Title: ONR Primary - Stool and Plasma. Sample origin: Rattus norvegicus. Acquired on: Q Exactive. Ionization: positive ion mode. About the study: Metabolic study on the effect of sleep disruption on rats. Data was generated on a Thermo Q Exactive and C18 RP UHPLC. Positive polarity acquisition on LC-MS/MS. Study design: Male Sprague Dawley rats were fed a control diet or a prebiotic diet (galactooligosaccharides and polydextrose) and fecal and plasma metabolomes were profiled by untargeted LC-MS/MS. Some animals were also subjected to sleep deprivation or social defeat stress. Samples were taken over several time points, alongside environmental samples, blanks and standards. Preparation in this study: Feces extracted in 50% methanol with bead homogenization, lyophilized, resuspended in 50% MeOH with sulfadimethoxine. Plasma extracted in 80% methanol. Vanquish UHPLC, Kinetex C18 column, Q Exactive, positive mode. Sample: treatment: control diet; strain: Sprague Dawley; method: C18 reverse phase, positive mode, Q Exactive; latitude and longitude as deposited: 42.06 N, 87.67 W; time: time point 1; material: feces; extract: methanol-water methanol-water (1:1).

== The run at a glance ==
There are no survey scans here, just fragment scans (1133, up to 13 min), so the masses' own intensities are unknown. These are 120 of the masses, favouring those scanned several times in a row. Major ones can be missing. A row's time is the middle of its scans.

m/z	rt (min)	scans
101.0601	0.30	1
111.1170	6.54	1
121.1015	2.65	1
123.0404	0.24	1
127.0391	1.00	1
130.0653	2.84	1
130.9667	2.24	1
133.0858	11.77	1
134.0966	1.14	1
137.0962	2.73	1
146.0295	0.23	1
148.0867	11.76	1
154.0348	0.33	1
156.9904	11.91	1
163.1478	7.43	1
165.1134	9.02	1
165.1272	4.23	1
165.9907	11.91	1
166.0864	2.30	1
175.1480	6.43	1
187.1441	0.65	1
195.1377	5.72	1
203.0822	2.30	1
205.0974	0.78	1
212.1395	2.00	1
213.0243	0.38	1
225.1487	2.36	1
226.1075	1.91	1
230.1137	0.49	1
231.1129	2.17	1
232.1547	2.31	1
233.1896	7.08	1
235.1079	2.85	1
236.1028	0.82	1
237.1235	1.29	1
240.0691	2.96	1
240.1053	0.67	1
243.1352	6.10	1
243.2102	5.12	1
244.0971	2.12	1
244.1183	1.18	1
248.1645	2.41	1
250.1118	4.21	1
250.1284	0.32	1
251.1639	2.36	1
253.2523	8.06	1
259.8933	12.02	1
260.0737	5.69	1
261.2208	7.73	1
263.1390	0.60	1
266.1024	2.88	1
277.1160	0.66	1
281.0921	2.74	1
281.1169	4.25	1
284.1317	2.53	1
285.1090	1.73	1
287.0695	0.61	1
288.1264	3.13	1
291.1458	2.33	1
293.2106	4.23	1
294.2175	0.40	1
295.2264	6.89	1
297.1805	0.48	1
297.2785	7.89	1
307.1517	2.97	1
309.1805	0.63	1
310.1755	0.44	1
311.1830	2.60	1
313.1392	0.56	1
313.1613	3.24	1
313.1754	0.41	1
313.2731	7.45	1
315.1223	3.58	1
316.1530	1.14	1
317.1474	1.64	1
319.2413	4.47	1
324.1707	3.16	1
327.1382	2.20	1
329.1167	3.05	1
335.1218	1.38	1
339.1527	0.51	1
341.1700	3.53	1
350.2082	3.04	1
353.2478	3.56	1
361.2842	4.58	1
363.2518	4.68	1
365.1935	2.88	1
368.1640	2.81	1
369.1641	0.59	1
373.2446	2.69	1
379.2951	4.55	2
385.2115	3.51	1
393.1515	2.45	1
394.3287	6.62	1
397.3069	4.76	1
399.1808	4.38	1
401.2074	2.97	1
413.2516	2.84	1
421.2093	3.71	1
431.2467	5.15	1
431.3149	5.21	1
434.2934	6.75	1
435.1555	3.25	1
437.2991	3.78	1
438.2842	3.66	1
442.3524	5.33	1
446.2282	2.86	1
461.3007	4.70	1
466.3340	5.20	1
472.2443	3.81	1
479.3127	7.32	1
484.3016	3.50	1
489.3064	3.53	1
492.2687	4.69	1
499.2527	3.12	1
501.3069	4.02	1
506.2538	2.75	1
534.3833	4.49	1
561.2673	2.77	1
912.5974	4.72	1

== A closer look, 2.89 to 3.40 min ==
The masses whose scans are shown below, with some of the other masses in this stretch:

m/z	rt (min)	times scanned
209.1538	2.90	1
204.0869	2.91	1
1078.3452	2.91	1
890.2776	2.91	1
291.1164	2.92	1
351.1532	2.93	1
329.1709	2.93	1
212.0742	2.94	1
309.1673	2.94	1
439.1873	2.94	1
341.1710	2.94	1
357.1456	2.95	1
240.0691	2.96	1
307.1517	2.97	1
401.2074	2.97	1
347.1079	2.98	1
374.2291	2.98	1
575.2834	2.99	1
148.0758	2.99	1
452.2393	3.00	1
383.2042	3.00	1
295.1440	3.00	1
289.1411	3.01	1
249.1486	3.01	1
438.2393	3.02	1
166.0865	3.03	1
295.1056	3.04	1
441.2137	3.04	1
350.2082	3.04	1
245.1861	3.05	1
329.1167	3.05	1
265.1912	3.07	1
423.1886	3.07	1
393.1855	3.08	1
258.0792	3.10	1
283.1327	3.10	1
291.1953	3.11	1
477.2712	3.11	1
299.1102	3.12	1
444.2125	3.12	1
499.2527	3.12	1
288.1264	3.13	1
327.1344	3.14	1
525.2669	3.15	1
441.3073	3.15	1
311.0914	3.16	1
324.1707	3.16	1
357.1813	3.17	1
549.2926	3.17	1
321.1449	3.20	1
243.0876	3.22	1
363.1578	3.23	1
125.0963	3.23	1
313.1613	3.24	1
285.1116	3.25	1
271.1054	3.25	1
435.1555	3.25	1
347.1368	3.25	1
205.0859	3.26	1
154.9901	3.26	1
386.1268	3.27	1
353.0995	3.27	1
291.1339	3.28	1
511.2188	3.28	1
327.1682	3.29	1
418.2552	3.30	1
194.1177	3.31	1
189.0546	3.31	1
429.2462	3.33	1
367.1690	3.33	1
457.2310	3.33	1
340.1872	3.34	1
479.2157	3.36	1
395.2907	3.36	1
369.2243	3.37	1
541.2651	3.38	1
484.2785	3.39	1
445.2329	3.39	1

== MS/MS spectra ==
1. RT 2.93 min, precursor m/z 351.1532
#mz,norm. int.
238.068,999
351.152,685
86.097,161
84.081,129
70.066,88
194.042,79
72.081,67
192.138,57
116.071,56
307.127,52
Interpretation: Likely formula C15H24N2O6 ([M+Na]+, ion C15H24N2NaO6+). Class: Carboxylic acids and derivatives. Another ion of the same compound would help confirm this.
Annotated peaks: 351.152: C15H24N2NaO6+ precursor; 307.127: C13H20N2NaO5+; 238.068: C9H13NNaO5+; 194.042: C7H9NNaO4+; 192.138: C12H18NO+; 116.071: C5H10NO2+; 86.097: C5H12N+; 84.081: C5H10N+; 72.081: C4H10N+; 70.066: C4H8N+

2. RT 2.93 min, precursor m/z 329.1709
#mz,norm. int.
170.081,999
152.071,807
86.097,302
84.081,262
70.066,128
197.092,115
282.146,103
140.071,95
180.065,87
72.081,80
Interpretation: Appears at about the same time as scan 1, and together they fit one molecule, C15H24N2O6, as [M+Na]+ there and [M+H]+ here. The ion is then C15H25N2O6+.
Annotated peaks: 197.092: C9H13N2O3+; 180.065: C9H10NO3+; 170.081: C8H12NO3+; 152.071: C8H10NO2+; 140.071: C7H10NO2+; 86.097: C5H12N+; 84.081: C5H10N+; 72.081: C4H10N+; 70.066: C4H8N+

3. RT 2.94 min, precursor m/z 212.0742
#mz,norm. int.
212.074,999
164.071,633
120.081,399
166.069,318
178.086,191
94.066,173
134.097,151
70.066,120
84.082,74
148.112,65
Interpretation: Best ion formula, uncertain: C10H14NO2S+.
Annotated peaks: 212.074: C10H14NO2S+ precursor; 178.086: C10H12NO2+; 166.069: C9H12NS+; 164.071: C9H10NO2+; 148.112: C10H14N+; 134.097: C9H12N+; 120.081: C8H10N+; 94.066: C6H8N+; 84.082: C5H10N+; 70.066: C4H8N+
Ranked candidates for C10H13NO2S [M+H]+: 27% 2-anilino-4-sulfanylbutanoic acid, O=C(O)C(CCS)Nc1ccccc1; 17% 3-phenyl-2-(sulfanylmethylamino)propanoic acid, O=C(O)C(Cc1ccccc1)NCS; 56% none of these

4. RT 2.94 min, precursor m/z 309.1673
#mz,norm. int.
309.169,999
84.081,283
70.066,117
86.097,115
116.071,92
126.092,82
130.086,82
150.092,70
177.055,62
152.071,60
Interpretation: Small ions: 150.092 C9H12NO+, 130.086 C6H12NO2+, 126.092 C7H12NO+, 116.071 C5H10NO2+, 86.097 C5H12N+, 84.081 C5H10N+. Often a marker: 86.097 (leucine or isoleucine immonium), 84.081 (lysine or pipecolate immonium); isomers are possible. Formula: undetermined. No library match.

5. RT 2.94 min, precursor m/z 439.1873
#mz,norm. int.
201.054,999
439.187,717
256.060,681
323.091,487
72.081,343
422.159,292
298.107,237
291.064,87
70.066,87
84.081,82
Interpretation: Likely formula C24H26N2O6 ([M+H]+, ion C24H27N2O6+).
Annotated peaks: 439.187: C24H27N2O6+ precursor; 422.159: C24H24NO6+; 323.091: C19H15O5+; 298.107: C17H16NO4+; 256.060: C14H10NO4+; 201.054: C12H9O3+; 84.081: C5H10N+; 72.081: C4H10N+; 70.066: C4H8N+

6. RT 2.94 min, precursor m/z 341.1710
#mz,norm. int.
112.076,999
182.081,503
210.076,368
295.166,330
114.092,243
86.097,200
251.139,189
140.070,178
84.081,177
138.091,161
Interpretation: Best ion formula, uncertain: C16H25N2O6+.
Annotated peaks: 295.166: C15H23N2O4+; 251.139: C13H19N2O3+; 210.076: C10H12NO4+; 182.081: C9H12NO3+; 140.070: C7H10NO2+; 138.091: C8H12NO+; 114.092: C6H12NO+; 112.076: C6H10NO+; 86.097: C5H12N+; 84.081: C5H10N+

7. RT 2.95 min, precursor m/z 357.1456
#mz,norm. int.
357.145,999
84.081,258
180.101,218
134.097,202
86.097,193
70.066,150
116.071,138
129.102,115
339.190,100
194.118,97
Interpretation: Best ion formula, uncertain: C19H21N2O5+.
Annotated peaks: 357.145: C19H21N2O5+ precursor; 194.118: C11H16NO2+; 180.101: C10H14NO2+; 134.097: C9H12N+; 129.102: C6H13N2O+; 116.071: C5H10NO2+; 86.097: C5H12N+; 84.081: C5H10N+; 70.066: C4H8N+

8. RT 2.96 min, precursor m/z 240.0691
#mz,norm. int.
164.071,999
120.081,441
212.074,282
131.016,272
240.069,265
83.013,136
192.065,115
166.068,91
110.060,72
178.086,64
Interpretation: Best ion formula, uncertain: C11H14NO3S+.
Annotated peaks: 240.069: C11H14NO3S+ precursor; 212.074: C10H14NO2S+; 192.065: C10H10NO3+; 178.086: C10H12NO2+; 166.068: C9H12NS+; 164.071: C9H10NO2+; 131.016: C5H7O2S+; 120.081: C8H10N+; 110.060: C6H8NO+; 83.013: C4H3O2+
Ranked candidates for C11H13NO3S [M+H]+: 10% CSCCC1C(=O)OCc2ccc(C=O)n21; 90% none of these

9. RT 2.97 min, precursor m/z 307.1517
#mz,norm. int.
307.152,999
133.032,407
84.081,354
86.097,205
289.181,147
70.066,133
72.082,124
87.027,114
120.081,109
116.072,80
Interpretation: Small ions: 120.081 C8H10N+, 86.097 C5H12N+, 84.081 C5H10N+. Often a marker: 120.081 (phenylalanine immonium), 86.097 (leucine or isoleucine immonium), 84.081 (lysine or pipecolate immonium); isomers are possible. Formula: undetermined. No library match.

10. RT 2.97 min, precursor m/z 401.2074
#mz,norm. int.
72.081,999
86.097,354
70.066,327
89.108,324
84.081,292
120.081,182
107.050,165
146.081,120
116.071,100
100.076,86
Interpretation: Likely formula C22H28N2O5 ([M+H]+, ion C22H29N2O5+). This scan alone may not settle the call.
Annotated peaks: 146.081: C6H12NO3+; 120.081: C8H10N+; 116.071: C5H10NO2+; 107.050: C7H7O+; 100.076: C5H10NO+; 89.108: C4H13N2+; 86.097: C5H12N+; 84.081: C5H10N+; 72.081: C4H10N+; 70.066: C4H8N+
Ranked candidates for C22H28N2O5 [M+H]+: 16% O=C(CCc1ccc(O)cc1)NCCCCNC(=O)CCc1ccc(O)c(O)c1 (in silico); 84% none of these

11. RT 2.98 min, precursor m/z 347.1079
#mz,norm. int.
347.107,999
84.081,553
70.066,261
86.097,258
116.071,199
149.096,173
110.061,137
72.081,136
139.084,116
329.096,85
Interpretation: Ranked ion formulas (unconfirmed): C13H19N2O9+, score 0.84. If right, neutral C13H18N2O9, [M+H]+. If C13H19N2O9+: assigned product ions: 149.096 C10H13O+, 116.071 C5H10NO2+, 110.061 C6H8NO+, 86.097 C5H12N+, 84.081 C5H10N+, 72.081 C4H10N+, 70.066 C4H8N+. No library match.

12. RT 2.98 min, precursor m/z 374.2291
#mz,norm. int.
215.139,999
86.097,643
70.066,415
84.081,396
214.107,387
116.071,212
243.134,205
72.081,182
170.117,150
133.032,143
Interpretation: Likely formula C17H31N3O6 ([M+H]+, ion C17H32N3O6+).
Annotated peaks: 243.134: C11H19N2O4+; 215.139: C10H19N2O3+; 214.107: C10H16NO4+; 170.117: C9H16NO2+; 116.071: C5H10NO2+; 86.097: C5H12N+; 84.081: C5H10N+; 72.081: C4H10N+; 70.066: C4H8N+

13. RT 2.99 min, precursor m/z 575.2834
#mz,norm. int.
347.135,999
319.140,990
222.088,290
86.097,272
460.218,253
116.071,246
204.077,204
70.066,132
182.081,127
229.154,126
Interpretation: Small ions: 116.071 C5H10NO2+, 86.097 C5H12N+. Often a marker: 86.097 (leucine or isoleucine immonium); isomers are possible. Formula: undetermined. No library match.

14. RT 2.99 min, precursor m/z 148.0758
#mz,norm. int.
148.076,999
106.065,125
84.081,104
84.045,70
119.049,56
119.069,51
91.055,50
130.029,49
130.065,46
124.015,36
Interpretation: Composition C9H10NO+; not identified further.
Annotated peaks: 148.076: C9H10NO+ precursor; 130.065: C9H8N+; 119.049: C8H7O+; 106.065: C7H8N+; 91.055: C7H7+; 84.045: C4H6NO+

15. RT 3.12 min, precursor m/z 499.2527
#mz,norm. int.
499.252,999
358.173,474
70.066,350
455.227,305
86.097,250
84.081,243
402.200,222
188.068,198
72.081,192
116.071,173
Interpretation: Likely formula C24H36N4O6 ([M+Na]+, ion C24H36N4NaO6+).
Annotated peaks: 499.252: C24H36N4NaO6+ precursor; 455.227: C22H32N4NaO5+; 402.200: C19H29N3NaO5+; 358.173: C17H25N3NaO4+; 188.068: C9H11NNaO2+; 116.071: C5H10NO2+; 86.097: C5H12N+; 84.081: C5H10N+; 72.081: C4H10N+; 70.066: C4H8N+
Ranked candidates for C24H36N4O6 [M+Na]+: 10% CCC(C)C(N)C(=O)NC(C(=O)NC(Cc1ccccc1)C(=O)N1CCCC1C(=O)O)C(C)O (in silico); 4% CCC(C)C(NC(=O)C(N)C(C)O)C(=O)NC(Cc1ccccc1)C(=O)N1CCCC1C(=O)O (in silico); 86% none of these

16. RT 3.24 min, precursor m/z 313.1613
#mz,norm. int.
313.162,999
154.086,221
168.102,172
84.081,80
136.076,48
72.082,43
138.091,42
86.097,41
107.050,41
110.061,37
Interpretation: Small ions: 110.061 C6H8NO+, 107.050 C7H7O+, 86.097 C5H12N+, 84.081 C5H10N+. Often a marker: 86.097 (leucine or isoleucine immonium), 84.081 (lysine or pipecolate immonium); isomers are possible. Formula: undetermined. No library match.

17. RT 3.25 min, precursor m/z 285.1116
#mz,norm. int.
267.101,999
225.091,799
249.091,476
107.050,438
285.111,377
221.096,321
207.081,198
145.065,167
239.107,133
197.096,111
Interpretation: Composition C17H17O4+; not identified further.
Annotated peaks: 285.111: C17H17O4+ precursor; 267.101: C17H15O3+; 249.091: C17H13O2+; 239.107: C16H15O2+; 225.091: C15H13O2+; 221.096: C16H13O+; 207.081: C15H11O+; 197.096: C14H13O+; 145.065: C10H9O+; 107.050: C7H7O+

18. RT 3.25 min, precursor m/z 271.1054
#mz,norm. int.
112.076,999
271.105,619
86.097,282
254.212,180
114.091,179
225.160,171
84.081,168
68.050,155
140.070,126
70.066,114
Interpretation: Likely formula C13H16N2O3 ([M+Na]+, ion C13H16N2NaO3+). Another ion of the same compound would help confirm this.
Annotated peaks: 271.105: C13H16N2NaO3+ precursor; 140.070: C7H10NO2+; 114.091: C6H12NO+; 112.076: C6H10NO+; 86.097: C5H12N+; 84.081: C5H10N+; 70.066: C4H8N+; 68.050: C4H6N+

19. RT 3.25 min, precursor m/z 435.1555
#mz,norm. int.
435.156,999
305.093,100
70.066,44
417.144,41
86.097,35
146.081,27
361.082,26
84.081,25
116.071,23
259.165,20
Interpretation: Likely formula C19H28N2O6S ([M+Na]+, ion C19H28N2NaO6S+).
Annotated peaks: 435.156: C19H28N2NaO6S+ precursor; 305.093: C13H18N2NaO3S+; 259.165: C12H23N2O4+; 146.081: C6H12NO3+; 116.071: C5H10NO2+; 86.097: C5H12N+; 84.081: C5H10N+; 70.066: C4H8N+
Ranked candidates for C19H28N2O6S [M+Na]+: 17% CC(C)(CO)C(O)C(=O)NCCC(=O)NCCSC(=O)C(O)c1ccccc1 (in silico); 5% CC(C)(CO)C(O)C(=O)NCCC(=O)NCCSC(=O)Cc1ccc(O)cc1 (in silico); 78% none of these

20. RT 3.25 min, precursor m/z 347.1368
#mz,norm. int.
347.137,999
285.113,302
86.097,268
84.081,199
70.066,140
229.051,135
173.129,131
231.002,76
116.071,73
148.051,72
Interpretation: Likely formula C19H20N2O3 ([M+Na]+, ion C19H20N2NaO3+). Another ion of the same compound would help confirm this.
Annotated peaks: 347.137: C19H20N2NaO3+ precursor; 285.113: C18H16NNaO+•; 229.051: C14H8NNaO+•; 148.051: C9H8O2+•; 116.071: C5H10NO2+; 86.097: C5H12N+; 84.081: C5H10N+; 70.066: C4H8N+

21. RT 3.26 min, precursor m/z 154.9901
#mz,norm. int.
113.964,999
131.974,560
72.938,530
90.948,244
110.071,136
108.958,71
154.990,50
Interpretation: Likely inorganic or metal-containing ion.

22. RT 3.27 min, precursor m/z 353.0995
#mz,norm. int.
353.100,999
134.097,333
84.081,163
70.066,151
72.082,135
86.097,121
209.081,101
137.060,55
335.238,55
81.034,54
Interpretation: Small ions: 134.097 C9H12N+, 86.097 C5H12N+, 84.081 C5H10N+, 81.034 C5H5O+, 70.066 C4H8N+. Often a marker: 86.097 (leucine or isoleucine immonium), 84.081 (lysine or pipecolate immonium), 70.066 (proline immonium); isomers are possible. Formula: undetermined. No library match.

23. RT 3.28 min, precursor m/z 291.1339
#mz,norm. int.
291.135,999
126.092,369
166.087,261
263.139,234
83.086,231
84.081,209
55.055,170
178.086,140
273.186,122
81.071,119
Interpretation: Best ion formula, uncertain: C15H19N2O4+.
Annotated peaks: 291.135: C15H19N2O4+ precursor; 263.139: C14H19N2O3+; 178.086: C10H12NO2+; 166.087: C9H12NO2+; 126.092: C7H12NO+; 84.081: C5H10N+; 83.086: C6H11+; 81.071: C6H9+; 55.055: C4H7+

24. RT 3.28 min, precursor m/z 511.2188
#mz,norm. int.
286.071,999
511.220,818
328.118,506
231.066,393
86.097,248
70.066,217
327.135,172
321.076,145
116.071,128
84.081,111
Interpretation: Small ions: 116.071 C5H10NO2+, 86.097 C5H12N+, 84.081 C5H10N+, 70.066 C4H8N+. Often a marker: 86.097 (leucine or isoleucine immonium), 70.066 (proline immonium); isomers are possible. Formula: undetermined. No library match.

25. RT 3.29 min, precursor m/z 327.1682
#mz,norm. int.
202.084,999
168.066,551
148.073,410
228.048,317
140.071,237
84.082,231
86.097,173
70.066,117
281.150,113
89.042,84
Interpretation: Small ions: 168.066 C8H10NO3+, 140.071 C7H10NO2+, 86.097 C5H12N+, 70.066 C4H8N+. Formula: undetermined. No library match.

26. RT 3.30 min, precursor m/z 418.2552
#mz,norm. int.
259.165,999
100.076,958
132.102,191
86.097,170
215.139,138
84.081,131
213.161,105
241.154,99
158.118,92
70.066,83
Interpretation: Best ion formula, uncertain: C19H36N3O7+.
Annotated peaks: 259.165: C12H23N2O4+; 241.154: C12H21N2O3+; 215.139: C10H19N2O3+; 213.161: C11H21N2O2+; 158.118: C8H16NO2+; 132.102: C6H14NO2+; 100.076: C5H10NO+; 86.097: C5H12N+; 84.081: C5H10N+; 70.066: C4H8N+

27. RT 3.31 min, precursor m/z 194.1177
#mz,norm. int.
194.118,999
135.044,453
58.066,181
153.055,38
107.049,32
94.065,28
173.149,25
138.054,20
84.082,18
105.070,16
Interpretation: Tentatively (4-carboxyphenyl)methyl-trimethylazanium, C[N+](C)(C)Cc1ccc(C(=O)O)cc1 (C11H16NO2, [M]+).
Annotated peaks: 194.118: C11H16NO2+ precursor; 138.054: C7H8NO2+; 135.044: C8H7O2+; 107.049: C7H7O+; 94.065: C6H8N+; 58.066: C3H8N+
Ranked candidates for C11H16NO2 [M]+: 56% (4-carboxyphenyl)methyl-trimethylazanium, C[N+](C)(C)Cc1ccc(C(=O)O)cc1; 6% (3-carboxyphenyl)methyl-trimethylazanium, C[N+](C)(C)Cc1cccc(C(=O)O)c1; 38% none of these

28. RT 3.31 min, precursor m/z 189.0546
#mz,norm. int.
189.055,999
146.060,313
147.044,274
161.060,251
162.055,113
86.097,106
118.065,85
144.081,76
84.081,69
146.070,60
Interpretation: Precursor loses CO to 161.060, C2H2O to 147.044. Small ions: 84.081 C5H10N+. Often a marker: 84.081 (lysine or pipecolate immonium); isomers are possible. Formula: undetermined. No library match.

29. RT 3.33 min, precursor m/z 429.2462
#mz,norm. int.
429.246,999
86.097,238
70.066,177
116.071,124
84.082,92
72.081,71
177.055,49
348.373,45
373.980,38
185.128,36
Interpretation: Small ions: 116.071 C5H10NO2+, 86.097 C5H12N+, 84.082 C5H10N+, 72.081 C4H10N+, 70.066 C4H8N+. Often a marker: 86.097 (leucine or isoleucine immonium), 84.082 (lysine or pipecolate immonium), 70.066 (proline immonium); isomers are possible. Formula: undetermined. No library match.

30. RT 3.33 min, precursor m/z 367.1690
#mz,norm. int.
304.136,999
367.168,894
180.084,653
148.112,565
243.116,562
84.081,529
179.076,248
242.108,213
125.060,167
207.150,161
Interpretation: Small ions: 148.112 C10H14N+, 125.060 C7H9O2+, 84.081 C5H10N+. Often a marker: 84.081 (lysine or pipecolate immonium); isomers are possible. Formula: undetermined. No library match.

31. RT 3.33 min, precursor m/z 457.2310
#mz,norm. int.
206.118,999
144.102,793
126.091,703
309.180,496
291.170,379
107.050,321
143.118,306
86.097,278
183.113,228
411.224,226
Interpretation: Small ions: 144.102 C7H14NO2+, 143.118 C7H15N2O+, 126.091 C7H12NO+, 107.050 C7H7O+, 86.097 C5H12N+. Often a marker: 86.097 (leucine or isoleucine immonium); isomers are possible. Formula: undetermined. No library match.

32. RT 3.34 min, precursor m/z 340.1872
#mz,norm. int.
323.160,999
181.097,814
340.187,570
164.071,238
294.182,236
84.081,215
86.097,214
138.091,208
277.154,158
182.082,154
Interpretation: Best ion formula, uncertain: C16H26N3O5+.
Annotated peaks: 340.187: C16H26N3O5+ precursor; 323.160: C16H23N2O5+; 294.182: C15H24N3O3+; 277.154: C15H21N2O3+; 182.082: C9H12NO3+; 181.097: C9H13N2O2+; 164.071: C9H10NO2+; 138.091: C8H12NO+; 86.097: C5H12N+; 84.081: C5H10N+

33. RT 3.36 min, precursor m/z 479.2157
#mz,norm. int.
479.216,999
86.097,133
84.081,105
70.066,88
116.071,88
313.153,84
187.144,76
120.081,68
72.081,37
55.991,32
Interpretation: Small ions: 120.081 C8H10N+, 116.071 C5H10NO2+, 86.097 C5H12N+, 84.081 C5H10N+, 72.081 C4H10N+, 70.066 C4H8N+. Often a marker: 120.081 (phenylalanine immonium), 86.097 (leucine or isoleucine immonium), 84.081 (lysine or pipecolate immonium); isomers are possible. Formula: undetermined. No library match.

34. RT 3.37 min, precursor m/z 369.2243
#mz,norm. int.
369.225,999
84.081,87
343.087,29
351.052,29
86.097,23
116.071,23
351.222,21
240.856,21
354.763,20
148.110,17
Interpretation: Small ions: 116.071 C5H10NO2+, 86.097 C5H12N+, 84.081 C5H10N+. Often a marker: 86.097 (leucine or isoleucine immonium), 84.081 (lysine or pipecolate immonium); isomers are possible. Formula: undetermined. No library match.

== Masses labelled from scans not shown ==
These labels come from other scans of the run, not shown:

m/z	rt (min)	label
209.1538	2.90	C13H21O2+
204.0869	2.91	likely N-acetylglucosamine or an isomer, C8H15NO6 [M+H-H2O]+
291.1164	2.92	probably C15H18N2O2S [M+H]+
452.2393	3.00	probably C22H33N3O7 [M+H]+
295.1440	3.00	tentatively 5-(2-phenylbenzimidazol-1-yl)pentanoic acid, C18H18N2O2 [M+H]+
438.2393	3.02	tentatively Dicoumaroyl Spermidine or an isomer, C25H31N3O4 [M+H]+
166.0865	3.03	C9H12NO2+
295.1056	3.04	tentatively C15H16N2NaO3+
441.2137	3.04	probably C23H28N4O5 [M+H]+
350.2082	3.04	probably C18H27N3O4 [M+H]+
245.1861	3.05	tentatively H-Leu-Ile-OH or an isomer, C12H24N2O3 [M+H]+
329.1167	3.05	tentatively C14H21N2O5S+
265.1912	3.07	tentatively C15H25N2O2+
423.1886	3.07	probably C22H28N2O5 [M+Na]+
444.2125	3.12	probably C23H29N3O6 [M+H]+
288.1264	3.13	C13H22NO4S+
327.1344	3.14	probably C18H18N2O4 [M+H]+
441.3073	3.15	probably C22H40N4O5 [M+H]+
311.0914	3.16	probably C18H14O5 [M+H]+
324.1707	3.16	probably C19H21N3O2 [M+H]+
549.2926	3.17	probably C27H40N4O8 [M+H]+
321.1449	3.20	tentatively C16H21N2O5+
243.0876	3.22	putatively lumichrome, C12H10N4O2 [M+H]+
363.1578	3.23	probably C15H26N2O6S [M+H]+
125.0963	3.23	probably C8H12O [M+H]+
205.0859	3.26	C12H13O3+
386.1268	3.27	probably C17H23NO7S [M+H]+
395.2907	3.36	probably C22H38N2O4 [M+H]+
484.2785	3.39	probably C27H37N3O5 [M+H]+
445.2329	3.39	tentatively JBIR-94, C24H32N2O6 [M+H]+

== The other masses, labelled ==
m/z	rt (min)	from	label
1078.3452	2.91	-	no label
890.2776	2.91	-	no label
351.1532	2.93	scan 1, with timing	probably [M+Na]+ of the molecule that gives 329.1709 (C15H24N2O6)
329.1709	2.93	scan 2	probably C15H24N2O6 [M+H]+
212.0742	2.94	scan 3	tentatively C10H14NO2S+
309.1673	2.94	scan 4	no label
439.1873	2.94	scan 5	probably C24H26N2O6 [M+H]+
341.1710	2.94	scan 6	tentatively C16H25N2O6+
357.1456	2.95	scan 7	tentatively C19H21N2O5+
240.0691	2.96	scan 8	tentatively C11H14NO3S+
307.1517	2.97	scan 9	no label
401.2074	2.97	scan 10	probably C22H28N2O5 [M+H]+
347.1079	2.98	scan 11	no label
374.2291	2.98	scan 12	probably C17H31N3O6 [M+H]+
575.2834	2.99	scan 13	no label
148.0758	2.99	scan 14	C9H10NO+
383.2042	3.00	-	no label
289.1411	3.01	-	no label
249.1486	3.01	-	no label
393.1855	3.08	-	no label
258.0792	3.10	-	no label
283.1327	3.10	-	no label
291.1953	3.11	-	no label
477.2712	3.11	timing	probably [M+H]+ of the molecule that gives 499.2527 (C24H36N4O6)
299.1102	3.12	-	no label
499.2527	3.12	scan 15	probably C24H36N4O6 [M+Na]+
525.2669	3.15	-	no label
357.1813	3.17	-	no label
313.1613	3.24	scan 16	no label
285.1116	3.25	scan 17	C17H17O4+
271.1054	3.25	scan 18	probably C13H16N2O3 [M+Na]+
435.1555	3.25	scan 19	probably C19H28N2O6S [M+Na]+
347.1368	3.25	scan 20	probably C19H20N2O3 [M+Na]+
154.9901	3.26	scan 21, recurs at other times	probably an inorganic or metal-containing ion (perhaps background, or a peak's tail)
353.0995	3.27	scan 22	no label
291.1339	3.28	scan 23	tentatively C15H19N2O4+
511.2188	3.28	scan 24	no label
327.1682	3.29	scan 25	no label
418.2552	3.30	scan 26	tentatively C19H36N3O7+
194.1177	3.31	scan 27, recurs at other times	tentatively (4-carboxyphenyl)methyl-trimethylazanium, C11H16NO2 [M]+, usually a lab contaminant (perhaps background, or a peak's tail)
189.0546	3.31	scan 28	no label
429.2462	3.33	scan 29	no label
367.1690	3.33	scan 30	no label
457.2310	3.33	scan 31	no label
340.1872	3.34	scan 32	tentatively C16H26N3O5+
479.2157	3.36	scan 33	no label
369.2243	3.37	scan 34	no label
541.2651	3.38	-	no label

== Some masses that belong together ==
- At 2.93 min, 2 masses probably come from one molecule, C15H24N2O6: 329.1709 [M+H]+ and 351.1532 [M+Na]+.
- At 3.12 min, 2 masses probably come from one molecule, C24H36N4O6: 499.2527 [M+Na]+ and 477.2712 [M+H]+.